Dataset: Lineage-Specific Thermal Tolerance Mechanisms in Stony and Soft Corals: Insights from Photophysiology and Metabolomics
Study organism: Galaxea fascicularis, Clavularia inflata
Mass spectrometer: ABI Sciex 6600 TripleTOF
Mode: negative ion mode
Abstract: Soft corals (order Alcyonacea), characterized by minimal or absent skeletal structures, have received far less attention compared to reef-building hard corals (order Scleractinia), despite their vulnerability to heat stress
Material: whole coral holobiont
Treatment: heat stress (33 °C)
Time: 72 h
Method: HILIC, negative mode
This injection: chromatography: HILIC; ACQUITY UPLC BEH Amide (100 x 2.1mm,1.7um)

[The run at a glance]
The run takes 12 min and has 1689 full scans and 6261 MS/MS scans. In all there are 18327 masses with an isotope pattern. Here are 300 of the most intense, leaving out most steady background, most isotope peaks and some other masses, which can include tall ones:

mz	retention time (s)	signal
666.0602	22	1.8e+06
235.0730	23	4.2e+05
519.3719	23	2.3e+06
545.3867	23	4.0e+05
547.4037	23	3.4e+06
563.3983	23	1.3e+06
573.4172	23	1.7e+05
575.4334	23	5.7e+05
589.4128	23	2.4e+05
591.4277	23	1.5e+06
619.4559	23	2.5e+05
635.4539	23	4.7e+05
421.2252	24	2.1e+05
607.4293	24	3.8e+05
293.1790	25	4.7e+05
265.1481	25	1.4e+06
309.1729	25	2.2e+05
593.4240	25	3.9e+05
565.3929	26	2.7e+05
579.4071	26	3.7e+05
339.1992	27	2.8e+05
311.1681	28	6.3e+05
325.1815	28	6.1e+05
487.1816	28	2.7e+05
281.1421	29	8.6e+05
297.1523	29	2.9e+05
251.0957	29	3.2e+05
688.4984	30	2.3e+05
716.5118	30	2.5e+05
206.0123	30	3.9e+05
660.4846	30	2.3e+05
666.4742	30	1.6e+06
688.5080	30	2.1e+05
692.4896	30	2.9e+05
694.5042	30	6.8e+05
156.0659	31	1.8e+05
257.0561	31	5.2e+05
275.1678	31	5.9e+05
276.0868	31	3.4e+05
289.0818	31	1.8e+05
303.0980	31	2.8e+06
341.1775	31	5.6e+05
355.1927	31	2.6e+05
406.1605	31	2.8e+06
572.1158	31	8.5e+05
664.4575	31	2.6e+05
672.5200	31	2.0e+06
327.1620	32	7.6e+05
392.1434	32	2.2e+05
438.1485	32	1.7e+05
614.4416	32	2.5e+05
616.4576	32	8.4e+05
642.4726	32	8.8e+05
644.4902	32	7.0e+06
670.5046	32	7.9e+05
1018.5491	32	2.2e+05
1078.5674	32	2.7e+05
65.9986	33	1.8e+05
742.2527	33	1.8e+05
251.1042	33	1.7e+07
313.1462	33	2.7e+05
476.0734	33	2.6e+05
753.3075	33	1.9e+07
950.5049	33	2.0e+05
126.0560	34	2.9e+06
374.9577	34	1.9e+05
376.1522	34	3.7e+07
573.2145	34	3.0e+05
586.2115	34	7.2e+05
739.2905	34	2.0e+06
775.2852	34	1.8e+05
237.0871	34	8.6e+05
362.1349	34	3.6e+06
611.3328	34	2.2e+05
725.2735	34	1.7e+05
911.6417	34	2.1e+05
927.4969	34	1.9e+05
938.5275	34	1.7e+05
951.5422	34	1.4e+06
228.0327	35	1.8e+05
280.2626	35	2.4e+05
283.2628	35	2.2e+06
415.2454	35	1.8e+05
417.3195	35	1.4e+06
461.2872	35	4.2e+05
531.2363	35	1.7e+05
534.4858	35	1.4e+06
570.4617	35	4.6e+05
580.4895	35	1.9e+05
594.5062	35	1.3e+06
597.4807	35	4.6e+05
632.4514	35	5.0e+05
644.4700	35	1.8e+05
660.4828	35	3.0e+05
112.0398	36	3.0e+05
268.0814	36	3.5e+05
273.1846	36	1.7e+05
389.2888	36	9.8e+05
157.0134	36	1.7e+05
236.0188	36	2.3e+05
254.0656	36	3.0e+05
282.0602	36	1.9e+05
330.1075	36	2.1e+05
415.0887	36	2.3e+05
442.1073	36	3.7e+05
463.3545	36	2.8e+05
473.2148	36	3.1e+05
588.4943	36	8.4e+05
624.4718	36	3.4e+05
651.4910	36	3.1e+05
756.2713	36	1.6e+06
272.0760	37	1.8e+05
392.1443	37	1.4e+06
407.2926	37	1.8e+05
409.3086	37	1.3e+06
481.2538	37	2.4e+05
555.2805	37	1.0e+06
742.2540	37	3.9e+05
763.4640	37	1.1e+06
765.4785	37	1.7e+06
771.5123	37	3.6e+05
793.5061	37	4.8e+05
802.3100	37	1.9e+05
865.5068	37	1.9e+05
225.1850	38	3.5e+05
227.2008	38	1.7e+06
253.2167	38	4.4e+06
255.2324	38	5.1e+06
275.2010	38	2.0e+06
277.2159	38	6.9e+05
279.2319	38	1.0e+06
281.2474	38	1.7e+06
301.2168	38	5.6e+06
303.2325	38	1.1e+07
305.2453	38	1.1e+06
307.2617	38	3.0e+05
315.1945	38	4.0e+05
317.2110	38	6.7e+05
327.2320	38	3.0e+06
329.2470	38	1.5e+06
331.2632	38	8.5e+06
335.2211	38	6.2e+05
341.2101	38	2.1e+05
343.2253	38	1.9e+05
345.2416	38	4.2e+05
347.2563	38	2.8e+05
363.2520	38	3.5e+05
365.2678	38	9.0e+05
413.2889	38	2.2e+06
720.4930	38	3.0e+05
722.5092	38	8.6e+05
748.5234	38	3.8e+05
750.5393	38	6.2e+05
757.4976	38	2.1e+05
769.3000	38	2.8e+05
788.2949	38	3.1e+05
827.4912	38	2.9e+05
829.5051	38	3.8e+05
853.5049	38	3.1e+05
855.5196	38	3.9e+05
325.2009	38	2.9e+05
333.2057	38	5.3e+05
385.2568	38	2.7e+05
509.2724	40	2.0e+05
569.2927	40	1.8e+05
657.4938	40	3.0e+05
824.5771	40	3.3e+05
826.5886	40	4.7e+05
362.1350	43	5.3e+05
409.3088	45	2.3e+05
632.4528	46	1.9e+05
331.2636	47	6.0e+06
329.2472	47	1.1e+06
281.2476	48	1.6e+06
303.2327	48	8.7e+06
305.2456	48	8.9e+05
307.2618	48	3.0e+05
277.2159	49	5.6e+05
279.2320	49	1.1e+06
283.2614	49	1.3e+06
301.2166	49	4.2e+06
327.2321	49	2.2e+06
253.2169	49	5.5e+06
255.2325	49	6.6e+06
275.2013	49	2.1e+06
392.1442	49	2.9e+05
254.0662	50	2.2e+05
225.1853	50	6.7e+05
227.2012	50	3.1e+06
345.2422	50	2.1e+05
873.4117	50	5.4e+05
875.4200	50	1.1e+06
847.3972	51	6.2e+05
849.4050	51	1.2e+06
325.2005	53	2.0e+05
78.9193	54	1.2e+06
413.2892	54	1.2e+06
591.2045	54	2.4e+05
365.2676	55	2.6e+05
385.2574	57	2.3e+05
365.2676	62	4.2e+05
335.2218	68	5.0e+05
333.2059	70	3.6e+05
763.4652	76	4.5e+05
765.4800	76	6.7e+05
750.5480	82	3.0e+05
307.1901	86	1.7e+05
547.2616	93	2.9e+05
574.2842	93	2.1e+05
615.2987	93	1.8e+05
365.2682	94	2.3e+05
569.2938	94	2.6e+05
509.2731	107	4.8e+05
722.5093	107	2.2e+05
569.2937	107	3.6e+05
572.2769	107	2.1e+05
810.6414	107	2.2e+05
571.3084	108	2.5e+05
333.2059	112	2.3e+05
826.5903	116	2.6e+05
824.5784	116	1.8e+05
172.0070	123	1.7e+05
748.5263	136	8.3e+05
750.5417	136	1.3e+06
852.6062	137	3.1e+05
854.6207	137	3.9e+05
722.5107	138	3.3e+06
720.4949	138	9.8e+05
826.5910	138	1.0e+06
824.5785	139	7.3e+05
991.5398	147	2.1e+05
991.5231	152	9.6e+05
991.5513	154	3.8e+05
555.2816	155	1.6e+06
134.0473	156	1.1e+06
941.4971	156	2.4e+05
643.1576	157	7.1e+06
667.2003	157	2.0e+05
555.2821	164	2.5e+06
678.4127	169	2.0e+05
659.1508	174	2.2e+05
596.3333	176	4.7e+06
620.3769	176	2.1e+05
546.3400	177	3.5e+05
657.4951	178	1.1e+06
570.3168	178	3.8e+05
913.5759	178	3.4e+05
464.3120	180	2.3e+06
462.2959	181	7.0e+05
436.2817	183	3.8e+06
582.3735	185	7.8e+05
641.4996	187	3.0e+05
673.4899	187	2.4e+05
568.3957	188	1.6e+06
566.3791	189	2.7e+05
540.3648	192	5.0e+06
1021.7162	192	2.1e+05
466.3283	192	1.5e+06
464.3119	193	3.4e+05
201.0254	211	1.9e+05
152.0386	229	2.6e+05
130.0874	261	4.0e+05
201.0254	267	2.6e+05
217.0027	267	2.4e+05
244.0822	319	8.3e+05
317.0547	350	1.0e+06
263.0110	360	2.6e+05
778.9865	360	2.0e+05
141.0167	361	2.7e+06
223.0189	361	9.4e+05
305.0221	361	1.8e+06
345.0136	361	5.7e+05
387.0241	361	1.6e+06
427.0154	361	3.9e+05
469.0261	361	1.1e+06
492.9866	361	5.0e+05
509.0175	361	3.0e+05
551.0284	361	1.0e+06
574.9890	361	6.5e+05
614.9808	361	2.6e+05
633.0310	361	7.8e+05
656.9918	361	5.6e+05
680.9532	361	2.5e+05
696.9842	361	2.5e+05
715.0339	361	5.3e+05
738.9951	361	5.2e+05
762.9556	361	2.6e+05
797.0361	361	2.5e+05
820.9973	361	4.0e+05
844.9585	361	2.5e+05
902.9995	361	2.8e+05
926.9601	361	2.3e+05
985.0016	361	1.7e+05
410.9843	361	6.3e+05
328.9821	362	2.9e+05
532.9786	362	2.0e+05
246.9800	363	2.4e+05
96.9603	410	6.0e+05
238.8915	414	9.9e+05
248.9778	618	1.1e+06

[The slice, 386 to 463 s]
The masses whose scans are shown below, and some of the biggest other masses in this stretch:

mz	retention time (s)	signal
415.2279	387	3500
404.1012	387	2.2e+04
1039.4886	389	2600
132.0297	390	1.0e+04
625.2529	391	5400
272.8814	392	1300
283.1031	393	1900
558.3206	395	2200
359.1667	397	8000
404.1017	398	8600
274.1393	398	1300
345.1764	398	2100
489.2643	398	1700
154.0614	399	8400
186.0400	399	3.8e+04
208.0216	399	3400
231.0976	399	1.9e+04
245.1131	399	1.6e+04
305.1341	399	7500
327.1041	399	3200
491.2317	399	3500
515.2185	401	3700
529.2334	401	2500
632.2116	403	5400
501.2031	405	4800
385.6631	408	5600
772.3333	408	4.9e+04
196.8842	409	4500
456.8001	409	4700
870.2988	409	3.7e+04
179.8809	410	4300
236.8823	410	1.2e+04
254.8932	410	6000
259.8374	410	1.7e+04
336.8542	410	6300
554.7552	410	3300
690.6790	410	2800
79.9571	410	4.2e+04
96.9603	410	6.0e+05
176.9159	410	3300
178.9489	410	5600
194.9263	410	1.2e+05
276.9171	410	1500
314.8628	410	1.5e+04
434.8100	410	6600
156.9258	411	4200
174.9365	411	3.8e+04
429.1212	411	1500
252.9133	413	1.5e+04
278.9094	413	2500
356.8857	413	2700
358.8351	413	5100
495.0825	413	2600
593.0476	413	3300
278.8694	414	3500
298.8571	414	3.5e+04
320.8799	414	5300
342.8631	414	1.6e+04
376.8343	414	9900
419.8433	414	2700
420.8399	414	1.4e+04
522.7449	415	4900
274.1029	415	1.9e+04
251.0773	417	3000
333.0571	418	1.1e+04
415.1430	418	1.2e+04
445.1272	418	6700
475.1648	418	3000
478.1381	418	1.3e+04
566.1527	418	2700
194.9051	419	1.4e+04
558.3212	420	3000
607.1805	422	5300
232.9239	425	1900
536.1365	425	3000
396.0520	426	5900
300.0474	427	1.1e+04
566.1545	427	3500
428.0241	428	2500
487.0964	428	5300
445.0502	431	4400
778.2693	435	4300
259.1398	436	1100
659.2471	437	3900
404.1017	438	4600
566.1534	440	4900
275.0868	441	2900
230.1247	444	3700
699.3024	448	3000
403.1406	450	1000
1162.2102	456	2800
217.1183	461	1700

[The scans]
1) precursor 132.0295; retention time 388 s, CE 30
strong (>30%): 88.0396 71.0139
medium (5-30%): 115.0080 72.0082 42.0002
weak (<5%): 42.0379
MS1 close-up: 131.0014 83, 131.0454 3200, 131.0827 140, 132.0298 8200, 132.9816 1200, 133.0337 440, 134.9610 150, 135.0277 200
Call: Ion formula C4H6NO4-; adduct and structure open. Class: Carboxylic acids and derivatives.
Peaks: 88.0396: C3H6NO2- loss of CO2; 72.0082: C2H2NO2- loss of C2H4O2; 71.0139: C3H3O2- loss of CH3NO2

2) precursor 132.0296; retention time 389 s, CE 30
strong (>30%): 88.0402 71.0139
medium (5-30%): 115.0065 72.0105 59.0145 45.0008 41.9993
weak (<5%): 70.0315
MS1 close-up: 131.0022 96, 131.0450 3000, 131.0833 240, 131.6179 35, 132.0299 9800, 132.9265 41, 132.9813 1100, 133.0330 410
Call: Ion formula C4H6NO4-; adduct and structure open. Class: Carboxylic acids and derivatives.
Peaks: 88.0402: C3H6NO2- loss of CO2; 71.0139: C3H3O2- loss of CH3NO2; 59.0145: C2H3O2- loss of C2H3NO2; 41.9993: CNO- loss of C3H6O3

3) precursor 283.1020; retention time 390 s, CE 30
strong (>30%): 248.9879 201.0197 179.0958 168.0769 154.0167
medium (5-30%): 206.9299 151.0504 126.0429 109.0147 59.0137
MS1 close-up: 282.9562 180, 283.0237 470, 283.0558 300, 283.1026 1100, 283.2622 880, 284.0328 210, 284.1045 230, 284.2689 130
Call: Ion formula C11H15N4O5-; adduct and structure open.
Peaks: 179.0958: C10H13NO2-•; 168.0769: C7H10N3O2- loss of C4H5NO3; 151.0504: C7H7N2O2- loss of C4H8N2O3; 126.0429: C5H6N2O2-•; 59.0137: C2H3O2-

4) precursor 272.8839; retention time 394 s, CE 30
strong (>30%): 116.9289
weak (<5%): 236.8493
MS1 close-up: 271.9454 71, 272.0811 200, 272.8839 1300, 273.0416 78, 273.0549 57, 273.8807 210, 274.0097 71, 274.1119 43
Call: Reads as inorganic or metal-containing ion. A better scan would help confirm this.

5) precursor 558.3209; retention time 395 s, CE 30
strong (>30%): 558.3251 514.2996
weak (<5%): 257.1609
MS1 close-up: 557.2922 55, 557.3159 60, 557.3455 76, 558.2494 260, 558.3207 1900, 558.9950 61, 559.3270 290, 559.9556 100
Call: Best ion formula, uncertain: C24H44N7O8-.
Peaks: 558.3251: C24H44N7O8- (precursor); 514.2996: C22H40N7O7- loss of C2H4O; 257.1609: C11H21N4O3-

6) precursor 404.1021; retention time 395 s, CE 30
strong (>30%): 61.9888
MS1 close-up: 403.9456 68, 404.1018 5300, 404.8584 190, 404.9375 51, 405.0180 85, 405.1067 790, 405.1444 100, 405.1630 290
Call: Ranked ion formulas (unconfirmed): C25H14N3O3-, score 0.10.

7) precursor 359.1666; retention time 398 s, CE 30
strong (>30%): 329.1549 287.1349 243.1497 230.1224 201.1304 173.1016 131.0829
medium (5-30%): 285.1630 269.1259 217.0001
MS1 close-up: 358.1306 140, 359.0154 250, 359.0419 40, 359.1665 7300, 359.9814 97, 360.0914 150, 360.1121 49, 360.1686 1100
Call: Not annotated.

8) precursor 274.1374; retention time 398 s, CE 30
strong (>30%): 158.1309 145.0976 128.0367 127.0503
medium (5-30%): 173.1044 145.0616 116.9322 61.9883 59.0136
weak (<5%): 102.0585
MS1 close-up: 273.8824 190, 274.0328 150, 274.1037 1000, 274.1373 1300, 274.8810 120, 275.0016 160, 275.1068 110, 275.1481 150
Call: Low-mass fragments fit 145.0976 C6H13N2O2-, 59.0136 C2H3O2-. The spectrum may be mixed.

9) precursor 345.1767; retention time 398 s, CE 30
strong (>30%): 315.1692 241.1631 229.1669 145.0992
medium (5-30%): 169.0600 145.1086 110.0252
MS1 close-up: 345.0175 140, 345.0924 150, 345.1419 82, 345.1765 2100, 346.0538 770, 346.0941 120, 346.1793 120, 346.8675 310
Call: C14H25N4O6-; most likely C14H26N4O6 as [M-H]-. No structure assigned. Class: Polypeptides. A better scan would help confirm this.
Peaks: 229.1669: C10H21N4O2- loss of C4H4O4; 145.1086: C5H13N4O-; 110.0252: C5H4NO2-
Possible structures for C14H26N4O6 [M-H]- (probability): CC(=O)NC(C)C(=O)NC(CO)C(=O)NC(CCCCN)C(=O)O (in silico) 13%; none of these 87%

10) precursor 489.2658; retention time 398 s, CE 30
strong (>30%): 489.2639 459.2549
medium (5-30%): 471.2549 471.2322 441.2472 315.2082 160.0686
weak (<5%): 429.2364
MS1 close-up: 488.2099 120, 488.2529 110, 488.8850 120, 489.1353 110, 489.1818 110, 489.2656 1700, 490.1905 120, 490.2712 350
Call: Best ion formula, uncertain: C20H37N6O8-.
Peaks: 489.2639: C20H37N6O8- (precursor); 471.2549: C20H35N6O7- loss of H2O; 459.2549: C19H35N6O7- loss of CH2O; 441.2472: C19H33N6O6- loss of CH4O2; 429.2364: C19H33N4O7- loss of CH4N2O

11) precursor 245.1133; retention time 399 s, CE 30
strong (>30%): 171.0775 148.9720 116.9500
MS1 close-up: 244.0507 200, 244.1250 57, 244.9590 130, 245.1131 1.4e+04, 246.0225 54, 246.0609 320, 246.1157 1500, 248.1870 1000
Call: Best ion formula, uncertain: C10H17N2O5-. Much of the strong signal is not assigned to this ion.

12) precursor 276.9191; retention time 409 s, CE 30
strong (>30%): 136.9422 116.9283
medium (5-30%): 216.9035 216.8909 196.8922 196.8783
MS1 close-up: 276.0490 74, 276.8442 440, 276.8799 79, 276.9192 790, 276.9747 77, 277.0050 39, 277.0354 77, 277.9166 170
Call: Reads as inorganic or metal-containing ion.

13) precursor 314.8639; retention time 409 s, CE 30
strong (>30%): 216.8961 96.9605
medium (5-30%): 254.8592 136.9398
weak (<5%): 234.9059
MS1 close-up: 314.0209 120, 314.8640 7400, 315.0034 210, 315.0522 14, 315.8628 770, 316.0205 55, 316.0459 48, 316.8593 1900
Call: Reads as inorganic or metal-containing ion.

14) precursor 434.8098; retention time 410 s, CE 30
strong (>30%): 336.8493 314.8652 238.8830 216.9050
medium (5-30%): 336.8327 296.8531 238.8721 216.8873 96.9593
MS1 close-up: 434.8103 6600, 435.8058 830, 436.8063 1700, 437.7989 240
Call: Reads as inorganic or metal-containing ion.

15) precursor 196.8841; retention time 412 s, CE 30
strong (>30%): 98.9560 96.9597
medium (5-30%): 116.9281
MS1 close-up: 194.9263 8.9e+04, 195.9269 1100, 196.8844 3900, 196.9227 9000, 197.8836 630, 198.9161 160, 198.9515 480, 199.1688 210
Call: Reads as inorganic or metal-containing ion. The spectrum may be mixed.

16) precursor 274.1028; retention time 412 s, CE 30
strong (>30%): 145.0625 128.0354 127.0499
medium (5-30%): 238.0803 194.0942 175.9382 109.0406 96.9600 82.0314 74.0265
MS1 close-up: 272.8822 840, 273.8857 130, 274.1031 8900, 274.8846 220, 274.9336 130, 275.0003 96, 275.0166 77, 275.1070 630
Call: Low-mass fragments fit 128.0354 C5H6NO3-, 109.0406 C5H5N2O-.

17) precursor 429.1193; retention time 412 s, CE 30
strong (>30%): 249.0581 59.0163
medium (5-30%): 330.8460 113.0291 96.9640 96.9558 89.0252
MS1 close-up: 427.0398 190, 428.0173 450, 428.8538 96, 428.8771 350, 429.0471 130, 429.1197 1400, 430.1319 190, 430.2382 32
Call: Neutral losses: C6H12O6 to 249.0581. Low-mass fragments fit 89.0252 C3H5O3-. Commonly read as 89.0252 (lactate), though other structures fit.

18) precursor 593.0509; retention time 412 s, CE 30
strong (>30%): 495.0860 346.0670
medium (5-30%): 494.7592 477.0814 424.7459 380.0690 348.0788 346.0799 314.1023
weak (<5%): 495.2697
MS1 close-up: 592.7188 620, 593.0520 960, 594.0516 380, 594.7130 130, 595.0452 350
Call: No confident match or formula.

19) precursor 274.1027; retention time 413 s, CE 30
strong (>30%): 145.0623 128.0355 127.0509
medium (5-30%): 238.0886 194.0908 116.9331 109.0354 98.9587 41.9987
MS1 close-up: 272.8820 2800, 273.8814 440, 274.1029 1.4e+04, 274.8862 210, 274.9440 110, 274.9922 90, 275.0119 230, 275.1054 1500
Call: Ion formula C10H16N3O6-; adduct and structure open.
Peaks: 145.0623: C5H9N2O3- loss of C5H7NO3; 128.0355: C5H6NO3- loss of C5H10N2O3; 127.0509: C5H7N2O2- loss of C5H9NO4; 41.9987: CNO-

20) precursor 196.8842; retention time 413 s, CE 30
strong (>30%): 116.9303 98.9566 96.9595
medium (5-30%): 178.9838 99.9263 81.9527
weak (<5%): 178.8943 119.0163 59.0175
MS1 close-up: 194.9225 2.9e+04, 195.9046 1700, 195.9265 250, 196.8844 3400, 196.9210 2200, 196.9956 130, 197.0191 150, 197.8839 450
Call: Reads as inorganic or metal-containing ion.

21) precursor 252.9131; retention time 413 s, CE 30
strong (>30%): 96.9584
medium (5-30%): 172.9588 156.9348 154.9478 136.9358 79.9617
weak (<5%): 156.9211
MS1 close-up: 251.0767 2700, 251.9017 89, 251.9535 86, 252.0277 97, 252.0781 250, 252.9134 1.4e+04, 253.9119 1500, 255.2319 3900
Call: Reads as inorganic or metal-containing ion.

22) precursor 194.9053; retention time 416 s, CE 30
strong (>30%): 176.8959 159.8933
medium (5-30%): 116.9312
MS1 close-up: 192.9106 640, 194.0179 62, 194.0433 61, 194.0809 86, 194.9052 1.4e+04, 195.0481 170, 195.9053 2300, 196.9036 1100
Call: Reads as inorganic or metal-containing ion.

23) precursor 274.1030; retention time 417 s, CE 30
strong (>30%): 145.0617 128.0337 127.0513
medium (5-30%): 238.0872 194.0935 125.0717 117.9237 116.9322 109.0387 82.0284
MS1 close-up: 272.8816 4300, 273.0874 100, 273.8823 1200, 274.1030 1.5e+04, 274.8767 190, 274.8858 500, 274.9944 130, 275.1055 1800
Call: Ion formula C10H16N3O6-; adduct and structure open. Class: Carboxylic acids and derivatives.
Peaks: 194.0935: C9H12N3O2- loss of CH4O4; 145.0617: C5H9N2O3- loss of C5H7NO3; 127.0513: C5H7N2O2- loss of C5H9NO4; 125.0717: C6H9N2O- loss of C4H7NO5

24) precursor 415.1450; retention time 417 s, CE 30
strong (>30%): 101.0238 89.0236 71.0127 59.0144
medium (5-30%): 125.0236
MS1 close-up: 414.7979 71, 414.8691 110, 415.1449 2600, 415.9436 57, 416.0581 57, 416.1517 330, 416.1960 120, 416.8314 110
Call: C15H27O13-; most likely C15H28O13 as [M-H]-. No structure assigned.
Peaks: 125.0236: C6H5O3-; 101.0238: C4H5O3-; 89.0236: C3H5O3-; 59.0144: C2H3O2-

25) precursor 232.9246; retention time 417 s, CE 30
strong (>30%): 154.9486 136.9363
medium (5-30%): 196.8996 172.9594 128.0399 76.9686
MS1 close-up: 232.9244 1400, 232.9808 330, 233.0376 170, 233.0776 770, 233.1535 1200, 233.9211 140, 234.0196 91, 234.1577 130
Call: Reads as inorganic or metal-containing ion. The spectrum may be mixed.

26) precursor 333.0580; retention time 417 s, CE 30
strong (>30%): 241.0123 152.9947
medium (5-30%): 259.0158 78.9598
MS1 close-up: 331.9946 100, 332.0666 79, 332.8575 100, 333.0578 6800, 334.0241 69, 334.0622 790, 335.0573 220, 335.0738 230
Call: C9H18O11P-; most likely C9H19O11P as [M-H]-. No structure assigned.
Peaks: 241.0123: C6H10O8P- loss of C3H8O3; 152.9947: C3H6O5P- loss of C6H12O6; 78.9598: O3P-
Possible structures for C9H19O11P [M-H]- (probability): Glycerylphosphoinositol, O=P(O)(OCC(O)CO)OC1C(O)C(O)C(O)C(O)C1O 49%; O=P(O)(OCC(O)CO)OC1OC(CO)C(O)C(O)C1O 7%; O=P(O)(OC(CO)CO)OC1C(O)C(O)C(O)C(O)C1O (in silico) 3%; none of these 41%

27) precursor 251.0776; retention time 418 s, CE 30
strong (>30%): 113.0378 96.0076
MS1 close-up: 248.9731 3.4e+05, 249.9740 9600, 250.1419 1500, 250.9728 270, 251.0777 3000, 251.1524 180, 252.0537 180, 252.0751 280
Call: C10H11N4O4-; most likely C10H12N4O4 as [M-H]-. No structure assigned.

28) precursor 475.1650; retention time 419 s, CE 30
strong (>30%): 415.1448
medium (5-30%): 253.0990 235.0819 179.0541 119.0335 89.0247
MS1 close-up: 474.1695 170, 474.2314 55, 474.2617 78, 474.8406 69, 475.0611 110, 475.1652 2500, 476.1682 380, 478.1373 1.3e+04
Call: Comes out with scan 24, and together they fit one molecule, C15H28O13, as [M-H]- there and [M+CH3COO]- here. So this ion is probably C17H31O15-.
Peaks: 415.1448: C15H27O13- loss of C2H4O2; 235.0819: C9H15O7-; 89.0247: C3H5O3-
Possible structures for C15H28O13 [M+CH3COO]- (probability): OCC1OC(OCC(O)COC2OC(CO)C(O)C(O)C2O)C(O)C(O)C1O 8%; OCC(O)C(O)C1OC(CO)C(OC2OC(CO)C(O)C(O)C2O)C(O)C1O 3%; none of these 89%

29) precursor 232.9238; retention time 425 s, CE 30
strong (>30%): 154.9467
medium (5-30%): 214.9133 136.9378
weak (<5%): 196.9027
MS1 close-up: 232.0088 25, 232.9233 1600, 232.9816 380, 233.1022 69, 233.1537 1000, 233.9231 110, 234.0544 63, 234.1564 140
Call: Reads as inorganic or metal-containing ion.

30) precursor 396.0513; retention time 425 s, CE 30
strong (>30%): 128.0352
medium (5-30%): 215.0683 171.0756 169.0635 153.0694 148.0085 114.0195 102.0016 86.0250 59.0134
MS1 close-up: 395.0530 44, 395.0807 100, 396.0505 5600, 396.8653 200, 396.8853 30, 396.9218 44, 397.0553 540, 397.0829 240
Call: C12H18N3O8S2-; most likely C12H19N3O8S2 as [M-H]-. No structure assigned.
Peaks: 215.0683: C9H15N2S2- loss of C3H3NO8; 153.0694: C4H13N2O2S-; 128.0352: C5H6NO3-; 114.0195: C4H4NO3-; 102.0016: C3H4NOS-; 86.0250: C3H4NO2-; 59.0134: C2H3O2-
Possible structures for C12H19N3O8S2 [M-H]- (probability): NC(CCC(=O)NC(CSSCC(NC=O)C(=O)O)C(=O)O)C(=O)O (in silico) 16%; none of these 84%

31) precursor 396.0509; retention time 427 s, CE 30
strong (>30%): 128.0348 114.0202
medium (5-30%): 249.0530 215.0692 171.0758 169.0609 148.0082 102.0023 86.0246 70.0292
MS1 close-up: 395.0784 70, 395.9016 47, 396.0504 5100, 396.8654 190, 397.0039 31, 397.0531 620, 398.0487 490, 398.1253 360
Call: C12H18N3O8S2-; most likely C12H19N3O8S2 as [M-H]-. No structure assigned.
Peaks: 169.0609: C7H9N2O3-; 128.0348: C5H6NO3-; 114.0202: C4H4NO3-; 102.0023: C3H4NOS-; 86.0246: C3H4NO2-; 70.0292: C3H4NO-
Possible structures for C12H19N3O8S2 [M-H]- (probability): NC(CCC(=O)NC(CSSCC(NC=O)C(=O)O)C(=O)O)C(=O)O (in silico) 16%; none of these 84%

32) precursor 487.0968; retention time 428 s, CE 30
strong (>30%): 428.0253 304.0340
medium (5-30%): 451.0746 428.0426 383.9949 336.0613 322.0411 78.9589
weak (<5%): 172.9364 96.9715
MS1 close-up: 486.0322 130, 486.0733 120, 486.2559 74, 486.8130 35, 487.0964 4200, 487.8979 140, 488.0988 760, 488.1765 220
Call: Neutral formula C14H26N4O11P2 ([M-H]-); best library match Citicoline, SMILES C[N+](C)(C)CCOP(=O)(O)OP(=O)([O-])OCC1OC(n2ccc(N)nc2=O)C(O)C1O.
Peaks: 428.0253: C11H16N3O11P2- loss of C3H9N; 78.9589: O3P- metaphosphate

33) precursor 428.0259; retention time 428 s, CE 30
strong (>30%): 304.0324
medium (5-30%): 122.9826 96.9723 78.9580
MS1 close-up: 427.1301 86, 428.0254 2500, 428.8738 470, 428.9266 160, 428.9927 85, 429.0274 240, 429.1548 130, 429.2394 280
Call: Elutes with scan 32, which has this ion among its fragments, so it may be a piece broken off in the ion source. Going by this scan only: C11H16N3O11P2-; most likely C11H17N3O11P2 as [M-H]-. No structure assigned.
Peaks: 304.0324: C9H11N3O7P- loss of C2H5O4P; 78.9580: O3P-
Possible structures for C11H17N3O11P2 [M-H]- (probability): C=COP(=O)(O)OP(=O)(O)OCC1OC(n2ccc(N)nc2=O)C(O)C1O (in silico) 22%; none of these 78%

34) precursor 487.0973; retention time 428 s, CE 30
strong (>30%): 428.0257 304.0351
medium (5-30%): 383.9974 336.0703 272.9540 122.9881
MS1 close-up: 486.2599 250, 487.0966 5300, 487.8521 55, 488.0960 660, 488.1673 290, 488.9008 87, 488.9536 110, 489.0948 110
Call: Tentatively Citicoline, C[N+](C)(C)CCOP(=O)(O)OP(=O)([O-])OCC1OC(n2ccc(N)nc2=O)C(O)C1O or a related isomer (C14H26N4O11P2, [M-H]-).
Peaks: 428.0257: C11H16N3O11P2- loss of C3H9N; 383.9974: C9H12N3O10P2- loss of C5H13NO
Possible structures for C14H26N4O11P2 [M-H]- (probability): Citicoline, C[N+](C)(C)CCOP(=O)(O)OP(=O)([O-])OCC1OC(n2ccc(N)nc2=O)C(O)C1O 44%; none of these 56%

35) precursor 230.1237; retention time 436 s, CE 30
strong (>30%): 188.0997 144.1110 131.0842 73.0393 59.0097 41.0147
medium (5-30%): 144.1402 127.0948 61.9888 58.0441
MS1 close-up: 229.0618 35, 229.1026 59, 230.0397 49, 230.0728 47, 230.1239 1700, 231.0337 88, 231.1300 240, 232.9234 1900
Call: Best ion formula, uncertain: C8H16N5O3-. A better scan would help confirm this.

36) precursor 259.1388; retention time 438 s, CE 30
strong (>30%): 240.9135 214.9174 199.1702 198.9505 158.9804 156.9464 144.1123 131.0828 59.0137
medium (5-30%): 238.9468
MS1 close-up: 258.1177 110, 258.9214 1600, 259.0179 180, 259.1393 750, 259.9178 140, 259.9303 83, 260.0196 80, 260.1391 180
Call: Low-mass fragments fit 59.0137 C2H3O2-. The spectrum may be mixed.

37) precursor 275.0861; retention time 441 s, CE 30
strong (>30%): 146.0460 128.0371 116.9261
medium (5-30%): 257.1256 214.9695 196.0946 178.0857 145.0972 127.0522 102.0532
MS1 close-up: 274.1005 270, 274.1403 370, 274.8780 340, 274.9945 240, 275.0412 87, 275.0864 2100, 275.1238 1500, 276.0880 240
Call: [M-H]- of C10H16N2O7, probably .gamma.-Glutamyl-L-glutamic Acid, NC(CCC(=O)NC(CCC(=O)O)C(=O)O)C(=O)O. A better scan would help confirm this. The spectrum may be mixed.
Peaks: 146.0460: C5H8NO4- (*NC(CCC(=O)O)C(=O)O); 145.0972: C6H13N2O2- loss of C4H2O5
Possible structures for C10H16N2O7 [M-H]- (probability): .gamma.-Glutamyl-L-glutamic Acid, NC(CCC(=O)NC(CCC(=O)O)C(=O)O)C(=O)O 75%; Glu-glu, NC(CCC(=O)O)C(=O)NC(CCC(=O)O)C(=O)O 15%; none of these 10%

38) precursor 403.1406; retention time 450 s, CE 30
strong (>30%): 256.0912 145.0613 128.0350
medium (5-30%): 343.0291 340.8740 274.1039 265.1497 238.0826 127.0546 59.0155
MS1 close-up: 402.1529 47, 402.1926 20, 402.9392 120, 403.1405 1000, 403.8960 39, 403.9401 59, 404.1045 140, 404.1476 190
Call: Low-mass fragments fit 145.0613 C5H9N2O3-, 128.0350 C5H6NO3-, 127.0546 C10H7-.

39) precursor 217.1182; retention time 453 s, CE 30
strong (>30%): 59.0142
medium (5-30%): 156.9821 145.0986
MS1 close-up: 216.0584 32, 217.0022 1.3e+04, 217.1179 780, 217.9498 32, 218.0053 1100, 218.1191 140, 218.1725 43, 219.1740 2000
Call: C9H17N2O4-; most likely C9H18N2O4 as [M-H]-. No structure assigned. The spectrum may be mixed.
Peaks: 145.0986: C6H13N2O2- loss of C3H4O2; 59.0142: C2H3O2- loss of C7H14N2O2

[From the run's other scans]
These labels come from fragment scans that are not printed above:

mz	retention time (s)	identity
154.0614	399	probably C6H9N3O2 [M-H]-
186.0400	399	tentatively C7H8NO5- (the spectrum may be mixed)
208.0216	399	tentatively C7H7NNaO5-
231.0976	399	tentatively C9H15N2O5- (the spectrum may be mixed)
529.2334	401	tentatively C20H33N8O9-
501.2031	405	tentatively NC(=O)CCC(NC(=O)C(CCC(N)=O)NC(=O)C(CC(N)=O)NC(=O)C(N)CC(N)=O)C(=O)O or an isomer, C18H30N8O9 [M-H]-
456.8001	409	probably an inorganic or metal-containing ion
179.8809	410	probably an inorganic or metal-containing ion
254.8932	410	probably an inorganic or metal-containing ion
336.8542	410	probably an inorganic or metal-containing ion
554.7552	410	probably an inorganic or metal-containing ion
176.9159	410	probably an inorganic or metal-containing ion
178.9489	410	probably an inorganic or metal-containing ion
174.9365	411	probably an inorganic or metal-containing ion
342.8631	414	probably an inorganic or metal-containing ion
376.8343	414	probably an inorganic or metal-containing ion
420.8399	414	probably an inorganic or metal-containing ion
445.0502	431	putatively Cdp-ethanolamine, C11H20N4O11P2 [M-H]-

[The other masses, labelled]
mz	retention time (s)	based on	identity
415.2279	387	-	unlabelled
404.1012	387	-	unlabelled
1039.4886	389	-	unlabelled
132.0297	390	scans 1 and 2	C4H6NO4-
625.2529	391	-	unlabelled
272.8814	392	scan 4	probably an inorganic or metal-containing ion
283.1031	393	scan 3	C11H15N4O5-
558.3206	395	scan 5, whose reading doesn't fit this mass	unlabelled
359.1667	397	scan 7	unlabelled
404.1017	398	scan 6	unlabelled
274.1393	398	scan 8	unlabelled
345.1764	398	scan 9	probably C14H26N4O6 [M-H]-
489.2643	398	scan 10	tentatively C20H37N6O8-
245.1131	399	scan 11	tentatively C10H17N2O5- (the spectrum may be mixed), which with 305.1341 and 491.2317 fits [M-H]- of C10H18N2O5
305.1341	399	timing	probably [M+CH3COO]- of the molecule that gives 245.1131 (tentatively C10H18N2O5)
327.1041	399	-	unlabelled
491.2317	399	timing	probably [2M-H]- of the molecule that gives 245.1131 (tentatively C10H18N2O5)
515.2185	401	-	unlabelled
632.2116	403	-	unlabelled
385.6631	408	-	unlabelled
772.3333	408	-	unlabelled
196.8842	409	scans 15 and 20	probably an inorganic or metal-containing ion
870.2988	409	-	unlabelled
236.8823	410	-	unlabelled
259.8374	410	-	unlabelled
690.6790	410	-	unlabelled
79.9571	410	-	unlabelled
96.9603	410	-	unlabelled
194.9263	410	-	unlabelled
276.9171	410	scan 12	probably an inorganic or metal-containing ion
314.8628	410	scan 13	probably an inorganic or metal-containing ion
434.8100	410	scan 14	probably an inorganic or metal-containing ion
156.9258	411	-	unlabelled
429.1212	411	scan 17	unlabelled
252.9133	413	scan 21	probably an inorganic or metal-containing ion
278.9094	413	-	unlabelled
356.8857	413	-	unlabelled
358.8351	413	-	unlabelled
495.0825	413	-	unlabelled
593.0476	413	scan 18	unlabelled
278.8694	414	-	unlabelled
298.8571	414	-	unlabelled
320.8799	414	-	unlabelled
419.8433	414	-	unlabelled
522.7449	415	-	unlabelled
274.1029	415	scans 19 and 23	C10H16N3O6-
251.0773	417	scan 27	probably C10H12N4O4 [M-H]-
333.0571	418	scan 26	probably C9H19O11P [M-H]-
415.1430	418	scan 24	probably C15H28O13 [M-H]-
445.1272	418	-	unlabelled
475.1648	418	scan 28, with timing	probably [M+CH3COO]- of the molecule that gives 415.1430 (C15H28O13)
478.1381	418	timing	probably [M+NO3]- of the molecule that gives 415.1430 (C15H28O13)
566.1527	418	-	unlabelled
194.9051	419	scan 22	probably an inorganic or metal-containing ion
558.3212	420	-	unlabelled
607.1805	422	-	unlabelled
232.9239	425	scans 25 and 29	probably an inorganic or metal-containing ion
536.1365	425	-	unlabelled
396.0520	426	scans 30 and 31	probably C12H19N3O8S2 [M-H]-
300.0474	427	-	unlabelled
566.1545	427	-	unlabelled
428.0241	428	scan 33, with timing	C11H16N3O11P2-, probably an in-source fragment of the molecule that gives 487.0964 (putatively Citicoline)
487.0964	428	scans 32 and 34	putatively Citicoline, C14H26N4O11P2 [M-H]-
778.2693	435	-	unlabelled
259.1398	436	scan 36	unlabelled
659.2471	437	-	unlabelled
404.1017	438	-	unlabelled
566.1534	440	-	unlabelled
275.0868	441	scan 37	likely .gamma.-Glutamyl-L-glutamic Acid, C10H16N2O7 [M-H]- (the spectrum may be mixed)
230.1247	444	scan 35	tentatively C8H16N5O3-
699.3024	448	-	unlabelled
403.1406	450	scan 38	unlabelled
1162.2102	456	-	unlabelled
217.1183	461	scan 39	probably C9H18N2O4 [M-H]- (the spectrum may be mixed)

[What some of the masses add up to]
- At 399 s, 3 masses probably come from one molecule, C10H18N2O5: 245.1131 [M-H]-, 305.1341 [M+CH3COO]- and 491.2317 [2M-H]-.
- At 418 s, 3 masses probably come from one molecule, C15H28O13: 415.1430 [M-H]-, 475.1648 [M+CH3COO]- and 478.1381 [M+NO3]-.
- At 428 s, 2 masses probably come from one molecule, putatively Citicoline (C14H26N4O11P2): 487.0964 [M-H]- and 428.0241 fragment.